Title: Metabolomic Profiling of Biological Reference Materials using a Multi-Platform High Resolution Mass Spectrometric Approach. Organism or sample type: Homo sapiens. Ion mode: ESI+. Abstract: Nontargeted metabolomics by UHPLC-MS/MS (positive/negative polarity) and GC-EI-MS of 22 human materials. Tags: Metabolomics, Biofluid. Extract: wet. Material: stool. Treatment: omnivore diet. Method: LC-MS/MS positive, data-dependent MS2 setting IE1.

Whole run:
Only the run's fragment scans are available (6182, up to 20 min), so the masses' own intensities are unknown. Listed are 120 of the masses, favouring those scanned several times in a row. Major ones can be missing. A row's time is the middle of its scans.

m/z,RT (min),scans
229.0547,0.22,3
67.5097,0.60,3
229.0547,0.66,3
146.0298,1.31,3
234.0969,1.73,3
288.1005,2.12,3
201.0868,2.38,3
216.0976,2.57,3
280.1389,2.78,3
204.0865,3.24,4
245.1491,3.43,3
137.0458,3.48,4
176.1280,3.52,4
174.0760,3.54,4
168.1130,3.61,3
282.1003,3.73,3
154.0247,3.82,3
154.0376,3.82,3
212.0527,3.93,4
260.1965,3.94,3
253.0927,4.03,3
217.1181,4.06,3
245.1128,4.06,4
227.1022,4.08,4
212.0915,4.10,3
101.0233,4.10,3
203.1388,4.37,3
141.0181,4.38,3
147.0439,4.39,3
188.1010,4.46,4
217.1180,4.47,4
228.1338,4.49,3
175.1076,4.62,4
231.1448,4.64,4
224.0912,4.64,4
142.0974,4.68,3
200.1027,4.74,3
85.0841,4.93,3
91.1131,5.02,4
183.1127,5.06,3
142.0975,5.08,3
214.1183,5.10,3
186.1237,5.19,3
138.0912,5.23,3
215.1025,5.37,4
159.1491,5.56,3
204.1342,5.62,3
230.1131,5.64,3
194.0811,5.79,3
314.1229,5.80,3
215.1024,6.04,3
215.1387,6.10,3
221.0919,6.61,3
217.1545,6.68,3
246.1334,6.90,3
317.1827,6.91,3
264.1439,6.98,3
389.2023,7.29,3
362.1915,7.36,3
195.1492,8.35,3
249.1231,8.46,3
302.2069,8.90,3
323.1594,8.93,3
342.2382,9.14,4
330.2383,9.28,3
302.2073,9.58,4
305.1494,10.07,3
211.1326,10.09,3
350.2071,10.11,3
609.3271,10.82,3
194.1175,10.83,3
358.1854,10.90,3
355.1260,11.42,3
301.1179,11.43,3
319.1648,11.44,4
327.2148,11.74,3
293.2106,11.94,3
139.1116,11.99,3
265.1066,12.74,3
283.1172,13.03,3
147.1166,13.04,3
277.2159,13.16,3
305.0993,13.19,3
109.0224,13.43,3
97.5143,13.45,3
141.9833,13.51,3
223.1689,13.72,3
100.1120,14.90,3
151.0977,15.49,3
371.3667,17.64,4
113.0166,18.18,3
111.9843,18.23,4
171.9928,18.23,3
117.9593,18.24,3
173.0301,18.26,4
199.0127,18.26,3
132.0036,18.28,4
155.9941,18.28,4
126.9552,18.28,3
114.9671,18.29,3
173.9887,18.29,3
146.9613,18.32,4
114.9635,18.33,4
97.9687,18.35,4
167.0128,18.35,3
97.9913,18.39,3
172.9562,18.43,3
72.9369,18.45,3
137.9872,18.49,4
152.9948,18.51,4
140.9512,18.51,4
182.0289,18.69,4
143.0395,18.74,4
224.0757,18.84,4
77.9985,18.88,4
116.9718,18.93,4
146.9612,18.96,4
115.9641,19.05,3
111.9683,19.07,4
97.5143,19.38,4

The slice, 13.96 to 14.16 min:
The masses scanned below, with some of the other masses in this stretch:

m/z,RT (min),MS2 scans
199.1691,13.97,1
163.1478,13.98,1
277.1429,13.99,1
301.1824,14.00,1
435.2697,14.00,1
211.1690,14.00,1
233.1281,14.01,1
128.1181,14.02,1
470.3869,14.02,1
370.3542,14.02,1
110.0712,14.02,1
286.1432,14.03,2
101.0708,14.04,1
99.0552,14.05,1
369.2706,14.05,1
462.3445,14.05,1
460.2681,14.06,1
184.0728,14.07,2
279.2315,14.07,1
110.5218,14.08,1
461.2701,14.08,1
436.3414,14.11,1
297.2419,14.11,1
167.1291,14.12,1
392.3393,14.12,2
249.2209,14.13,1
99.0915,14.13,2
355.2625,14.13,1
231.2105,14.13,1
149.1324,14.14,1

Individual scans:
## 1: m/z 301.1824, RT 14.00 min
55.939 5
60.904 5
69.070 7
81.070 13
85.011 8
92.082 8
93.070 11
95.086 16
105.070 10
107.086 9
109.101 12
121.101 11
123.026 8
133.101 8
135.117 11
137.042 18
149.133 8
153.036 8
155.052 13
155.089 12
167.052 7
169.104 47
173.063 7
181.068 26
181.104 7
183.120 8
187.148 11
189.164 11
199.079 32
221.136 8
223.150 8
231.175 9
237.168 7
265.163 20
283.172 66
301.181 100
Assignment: Mass differences fit H2O to 283.172, CH2O2 + H2O to 237.168. Tentative formulas, best first: C16H29O3S+, score 0.84. Assuming C16H29O3S+: assigned product ions: 283.172 C16H27O2S+, 237.168 C15H25S+, 231.175 C16H23O+, 223.150 C14H23S+, 199.079 C10H15O2S+, 189.164 C14H21+, 187.148 C14H19+, 183.120 C11H19S+, 181.104 C11H17S+, 173.063 C8H13O2S+, 169.104 C10H17S+, 155.089 C9H15S+, 155.052 C8H11OS+, 153.036 C8H9OS+, 149.133 C11H17+, 137.042 C8H9S+, 135.117 C10H15+, 133.101 C10H13+, 123.026 C7H7S+, 121.101 C9H13+, 109.101 C8H13+, 107.086 C8H11+, 105.070 C8H9+, 95.086 C7H11+, 93.070 C7H9+, 85.011 C4H5S+, 81.070 C6H9+, 69.070 C5H9+.

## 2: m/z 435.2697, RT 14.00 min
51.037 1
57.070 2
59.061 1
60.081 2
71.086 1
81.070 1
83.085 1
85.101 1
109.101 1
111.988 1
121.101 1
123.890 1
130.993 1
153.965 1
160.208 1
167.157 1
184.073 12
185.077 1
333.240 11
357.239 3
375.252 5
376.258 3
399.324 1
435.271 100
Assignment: By mass alone: 121.101 C9H13+, 109.101 C8H13+, 85.101 C6H13+, 83.085 C6H11+, 81.070 C6H9+, 71.086 C5H11+, 60.081 C3H10N+, 59.061 C2H7N2+, 57.070 C4H9+.

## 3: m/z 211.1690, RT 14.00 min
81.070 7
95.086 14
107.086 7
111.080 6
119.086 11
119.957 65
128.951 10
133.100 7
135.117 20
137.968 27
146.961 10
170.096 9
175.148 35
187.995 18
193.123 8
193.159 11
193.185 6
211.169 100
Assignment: The ion is C13H23O2+.

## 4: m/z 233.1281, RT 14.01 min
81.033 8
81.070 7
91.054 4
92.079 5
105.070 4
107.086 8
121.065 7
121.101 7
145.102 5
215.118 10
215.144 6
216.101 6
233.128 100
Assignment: The ion is C13H17N2O2+.
Peaks:
- 81.033 = C5H5O+
- 81.070 = C6H9+
- 91.054 = C7H7+
- 105.070 = C8H9+
- 107.086 = C8H11+
- 121.065 = C8H9O+
- 121.101 = C9H13+
- 215.118 = C13H15N2O+ (loss of H2O)
- 216.101 = C13H14NO2+ (loss of NH3)
- 233.128 = precursor
Structure candidates for C13H16N2O2 [M+H]+, most likely first:
- 2-diazo-1-spiro[adamantane-2,3'-oxirane]-2'-ylethanone, [N-]=[N+]=CC(=O)C1OC12C1CC3CC(C1)CC2C3 0.19
- other 0.81

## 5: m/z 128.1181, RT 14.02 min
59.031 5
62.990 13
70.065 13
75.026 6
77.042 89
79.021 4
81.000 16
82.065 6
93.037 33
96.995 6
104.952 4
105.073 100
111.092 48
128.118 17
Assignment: The ion is C6H14N3+. A better scan would help confirm this. Some main peaks are unassigned, so the spectrum may be mixed.

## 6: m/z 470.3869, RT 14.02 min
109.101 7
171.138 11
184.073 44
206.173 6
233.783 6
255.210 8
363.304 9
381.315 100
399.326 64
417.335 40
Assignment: By mass alone: 171.138 C10H19O2+, 109.101 C8H13+.

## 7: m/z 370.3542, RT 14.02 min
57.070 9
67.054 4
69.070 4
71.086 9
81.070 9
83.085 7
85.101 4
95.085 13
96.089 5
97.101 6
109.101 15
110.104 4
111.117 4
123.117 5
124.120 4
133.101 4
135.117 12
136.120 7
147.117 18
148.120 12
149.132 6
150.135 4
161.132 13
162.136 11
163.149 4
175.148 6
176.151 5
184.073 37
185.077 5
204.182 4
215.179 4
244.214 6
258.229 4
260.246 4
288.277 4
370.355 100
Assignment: By mass alone: 161.132 C12H17+, 149.132 C11H17+, 147.117 C11H15+, 135.117 C10H15+, 133.101 C10H13+, 123.117 C9H15+, 111.117 C8H15+, 109.101 C8H13+, 97.101 C7H13+, 95.085 C7H11+, 85.101 C6H13+, 83.085 C6H11+, 81.070 C6H9+, 71.086 C5H11+, 69.070 C5H9+, 67.054 C5H7+, 57.070 C4H9+.

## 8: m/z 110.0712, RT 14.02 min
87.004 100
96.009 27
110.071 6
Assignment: Tentative composition C5H8N3+. May be an in-source fragment. Some main peaks are unassigned, so the spectrum may be mixed.

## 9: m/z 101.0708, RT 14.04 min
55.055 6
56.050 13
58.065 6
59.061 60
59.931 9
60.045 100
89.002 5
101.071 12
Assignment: Tentative composition C4H9N2O+.
Peaks:
- 56.050 = C3H6N+ (loss of CH3NO)
- 58.065 = C3H8N+ (loss of HNCO)
- 59.061 = C2H7N2+ (loss of C2H2O)
- 60.045 = C2H6NO+ (loss of C2H3N)
- 101.071 = precursor

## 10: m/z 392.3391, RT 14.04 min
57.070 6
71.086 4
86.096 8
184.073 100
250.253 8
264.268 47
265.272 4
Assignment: By mass alone: 86.096 C5H12N+, 57.070 C4H9+.

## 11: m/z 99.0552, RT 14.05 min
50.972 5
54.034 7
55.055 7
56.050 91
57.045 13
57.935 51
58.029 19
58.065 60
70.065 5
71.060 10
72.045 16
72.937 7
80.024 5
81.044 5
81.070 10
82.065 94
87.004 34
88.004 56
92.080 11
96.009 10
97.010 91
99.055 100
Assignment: C4H7N2O+; most likely C4H6N2O as [M+H]+. No structure assigned.

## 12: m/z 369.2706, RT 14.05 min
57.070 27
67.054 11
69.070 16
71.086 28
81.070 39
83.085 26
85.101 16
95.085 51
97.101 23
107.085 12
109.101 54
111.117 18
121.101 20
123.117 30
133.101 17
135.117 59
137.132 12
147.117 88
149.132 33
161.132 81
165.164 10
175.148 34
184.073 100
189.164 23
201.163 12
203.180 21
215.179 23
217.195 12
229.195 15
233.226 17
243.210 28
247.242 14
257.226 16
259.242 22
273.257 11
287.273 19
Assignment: By mass alone: 165.164 C12H21+, 161.132 C12H17+, 149.132 C11H17+, 147.117 C11H15+, 137.132 C10H17+, 135.117 C10H15+, 133.101 C10H13+, 123.117 C9H15+, 121.101 C9H13+, 111.117 C8H15+, 109.101 C8H13+, 107.085 C8H11+, 97.101 C7H13+, 95.085 C7H11+, 85.101 C6H13+, 83.085 C6H11+, 81.070 C6H9+, 71.086 C5H11+, 69.070 C5H9+, 67.054 C5H7+, 57.070 C4H9+.

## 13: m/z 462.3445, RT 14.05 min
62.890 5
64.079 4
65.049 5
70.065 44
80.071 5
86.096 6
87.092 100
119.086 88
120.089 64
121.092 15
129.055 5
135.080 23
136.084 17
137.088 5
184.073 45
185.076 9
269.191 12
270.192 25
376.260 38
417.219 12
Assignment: By mass alone: 135.080 C9H11O+, 129.055 C6H9O3+, 119.086 C9H11+, 87.092 C4H11N2+, 86.096 C5H12N+, 70.065 C4H8N+.

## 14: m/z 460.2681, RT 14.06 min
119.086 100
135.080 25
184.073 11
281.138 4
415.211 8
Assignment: Tentative formulas, best first: C26H38NO6+, score 0.59. Assuming C26H38NO6+: assigned ions: 415.211 C24H31O6+, 281.138 C15H21O5+, 135.080 C9H11O+, 119.086 C9H11+.

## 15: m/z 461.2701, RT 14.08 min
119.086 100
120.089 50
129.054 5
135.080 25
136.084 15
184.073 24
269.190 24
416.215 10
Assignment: By mass alone: 135.080 C9H11O+, 119.086 C9H11+.

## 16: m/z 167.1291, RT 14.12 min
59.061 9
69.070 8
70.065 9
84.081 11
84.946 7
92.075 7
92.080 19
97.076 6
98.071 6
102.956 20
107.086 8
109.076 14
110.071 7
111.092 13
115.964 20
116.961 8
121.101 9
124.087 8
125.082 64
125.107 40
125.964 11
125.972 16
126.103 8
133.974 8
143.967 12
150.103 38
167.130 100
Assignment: The ion is C8H15N4+.
Peaks:
- 59.061 = C2H7N2+
- 69.070 = C5H9+ (loss of C3H6N4)
- 70.065 = C4H8N+ (loss of C4H7N3)
- 84.081 = C5H10N+ (loss of C3H5N3)
- 97.076 = C5H9N2+ (loss of C3H6N2)
- 98.071 = C4H8N3+ (loss of C4H7N)
- 109.076 = C6H9N2+ (loss of C2H6N2)
- 110.071 = C5H8N3+ (loss of C3H7N)
- 111.092 = C6H11N2+ (loss of C2H4N2)
- 124.087 = C6H10N3+ (loss of C2H5N)
- 125.082 = C5H9N4+ (loss of C3H6)
- 125.107 = C7H13N2+ (loss of CH2N2)
- 126.103 = C6H12N3+ (loss of C2H3N)
- 150.103 = C8H12N3+ (loss of NH3)
- 167.130 = precursor

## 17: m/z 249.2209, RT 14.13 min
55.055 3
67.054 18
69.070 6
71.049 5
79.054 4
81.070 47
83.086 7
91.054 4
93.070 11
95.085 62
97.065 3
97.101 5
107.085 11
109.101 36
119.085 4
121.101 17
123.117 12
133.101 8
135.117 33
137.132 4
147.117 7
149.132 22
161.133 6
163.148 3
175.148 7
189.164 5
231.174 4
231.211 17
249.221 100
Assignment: The ion is C17H29O+.
Peaks:
- 55.055 = C4H7+
- 67.054 = C5H7+
- 69.070 = C5H9+
- 71.049 = C4H7O+
- 79.054 = C6H7+
- 81.070 = C6H9+
- 83.086 = C6H11+
- 91.054 = C7H7+
- 93.070 = C7H9+
- 95.085 = C7H11+
- 97.065 = C6H9O+
- 97.101 = C7H13+
- 107.085 = C8H11+
- 109.101 = C8H13+
- 119.085 = C9H11+
- 121.101 = C9H13+
- 123.117 = C9H15+
- 133.101 = C10H13+
- 135.117 = C10H15+
- 137.132 = C10H17+
- 147.117 = C11H15+
- 149.132 = C11H17+
- 161.133 = C12H17+ (loss of C5H12O)
- 163.148 = C12H19+ (loss of C5H10O)
- 175.148 = C13H19+ (loss of C4H10O)
- 189.164 = C14H21+ (loss of C3H8O)
- 231.211 = C17H27+ (loss of H2O)
- 249.221 = precursor

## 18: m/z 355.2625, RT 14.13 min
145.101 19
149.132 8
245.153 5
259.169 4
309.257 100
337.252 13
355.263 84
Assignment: The ion is C24H35O2+. Class: Steroids and steroid derivatives.
Peaks:
- 145.101 = C11H13+
- 149.132 = C11H17+
- 245.153 = C16H21O2+
- 259.169 = C17H23O2+ (loss of C7H12)
- 309.257 = C23H33+ (loss of CH2O2)
- 337.252 = C24H33O+ (loss of H2O)
- 355.263 = precursor

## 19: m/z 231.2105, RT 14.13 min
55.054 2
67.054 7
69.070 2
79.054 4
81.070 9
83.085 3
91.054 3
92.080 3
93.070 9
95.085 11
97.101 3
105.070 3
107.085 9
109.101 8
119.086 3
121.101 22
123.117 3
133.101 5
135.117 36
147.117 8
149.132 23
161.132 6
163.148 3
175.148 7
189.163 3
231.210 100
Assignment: The ion is C17H27+.
Peaks:
- 55.054 = C4H7+
- 67.054 = C5H7+
- 69.070 = C5H9+
- 79.054 = C6H7+
- 81.070 = C6H9+
- 83.085 = C6H11+
- 91.054 = C7H7+
- 93.070 = C7H9+
- 95.085 = C7H11+
- 97.101 = C7H13+
- 105.070 = C8H9+
- 107.085 = C8H11+
- 109.101 = C8H13+
- 119.086 = C9H11+
- 121.101 = C9H13+
- 123.117 = C9H15+
- 133.101 = C10H13+ (loss of C7H14)
- 135.117 = C10H15+ (loss of C7H12)
- 147.117 = C11H15+ (loss of C6H12)
- 149.132 = C11H17+ (loss of C6H10)
- 161.132 = C12H17+ (loss of C5H10)
- 163.148 = C12H19+ (loss of C5H8)
- 175.148 = C13H19+ (loss of C4H8)
- 189.163 = C14H21+ (loss of C3H6)
- 231.210 = precursor

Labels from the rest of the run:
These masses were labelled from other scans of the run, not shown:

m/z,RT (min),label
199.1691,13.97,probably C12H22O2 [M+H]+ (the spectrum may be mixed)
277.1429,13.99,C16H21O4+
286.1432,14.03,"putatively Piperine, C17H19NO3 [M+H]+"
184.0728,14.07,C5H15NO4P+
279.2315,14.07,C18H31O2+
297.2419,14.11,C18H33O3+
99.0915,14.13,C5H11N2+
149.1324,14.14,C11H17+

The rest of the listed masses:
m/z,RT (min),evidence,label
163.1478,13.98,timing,probably [M+H-2H2O]+ of the molecule that gives 199.1691 (C12H22O2)
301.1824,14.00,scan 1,unassigned
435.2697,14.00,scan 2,unassigned
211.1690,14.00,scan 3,probably C13H23O2+
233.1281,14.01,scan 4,C13H17N2O2+
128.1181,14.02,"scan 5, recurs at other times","probably C6H14N3+ (the spectrum may be mixed) (perhaps background, or a peak's tail)"
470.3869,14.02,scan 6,unassigned
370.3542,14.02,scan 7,unassigned
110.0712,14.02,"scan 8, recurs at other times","tentatively C5H8N3+ (the spectrum may be mixed) (perhaps background, or a peak's tail)"
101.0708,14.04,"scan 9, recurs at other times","tentatively C4H9N2O+ (perhaps background, or a peak's tail)"
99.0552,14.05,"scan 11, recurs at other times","probably C4H6N2O [M+H]+ (perhaps background, or a peak's tail)"
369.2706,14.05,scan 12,unassigned
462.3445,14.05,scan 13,unassigned
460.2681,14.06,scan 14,unassigned
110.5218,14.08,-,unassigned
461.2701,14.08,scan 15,unassigned
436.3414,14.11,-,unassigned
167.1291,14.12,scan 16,C8H15N4+
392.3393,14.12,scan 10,unassigned
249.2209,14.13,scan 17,C17H29O+
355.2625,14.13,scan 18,C24H35O2+
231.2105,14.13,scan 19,C17H27+

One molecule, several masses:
- At 13.97 min, 2 masses probably come from one molecule, C12H22O2: 199.1691 [M+H]+ and 163.1478 [M+H-2H2O]+.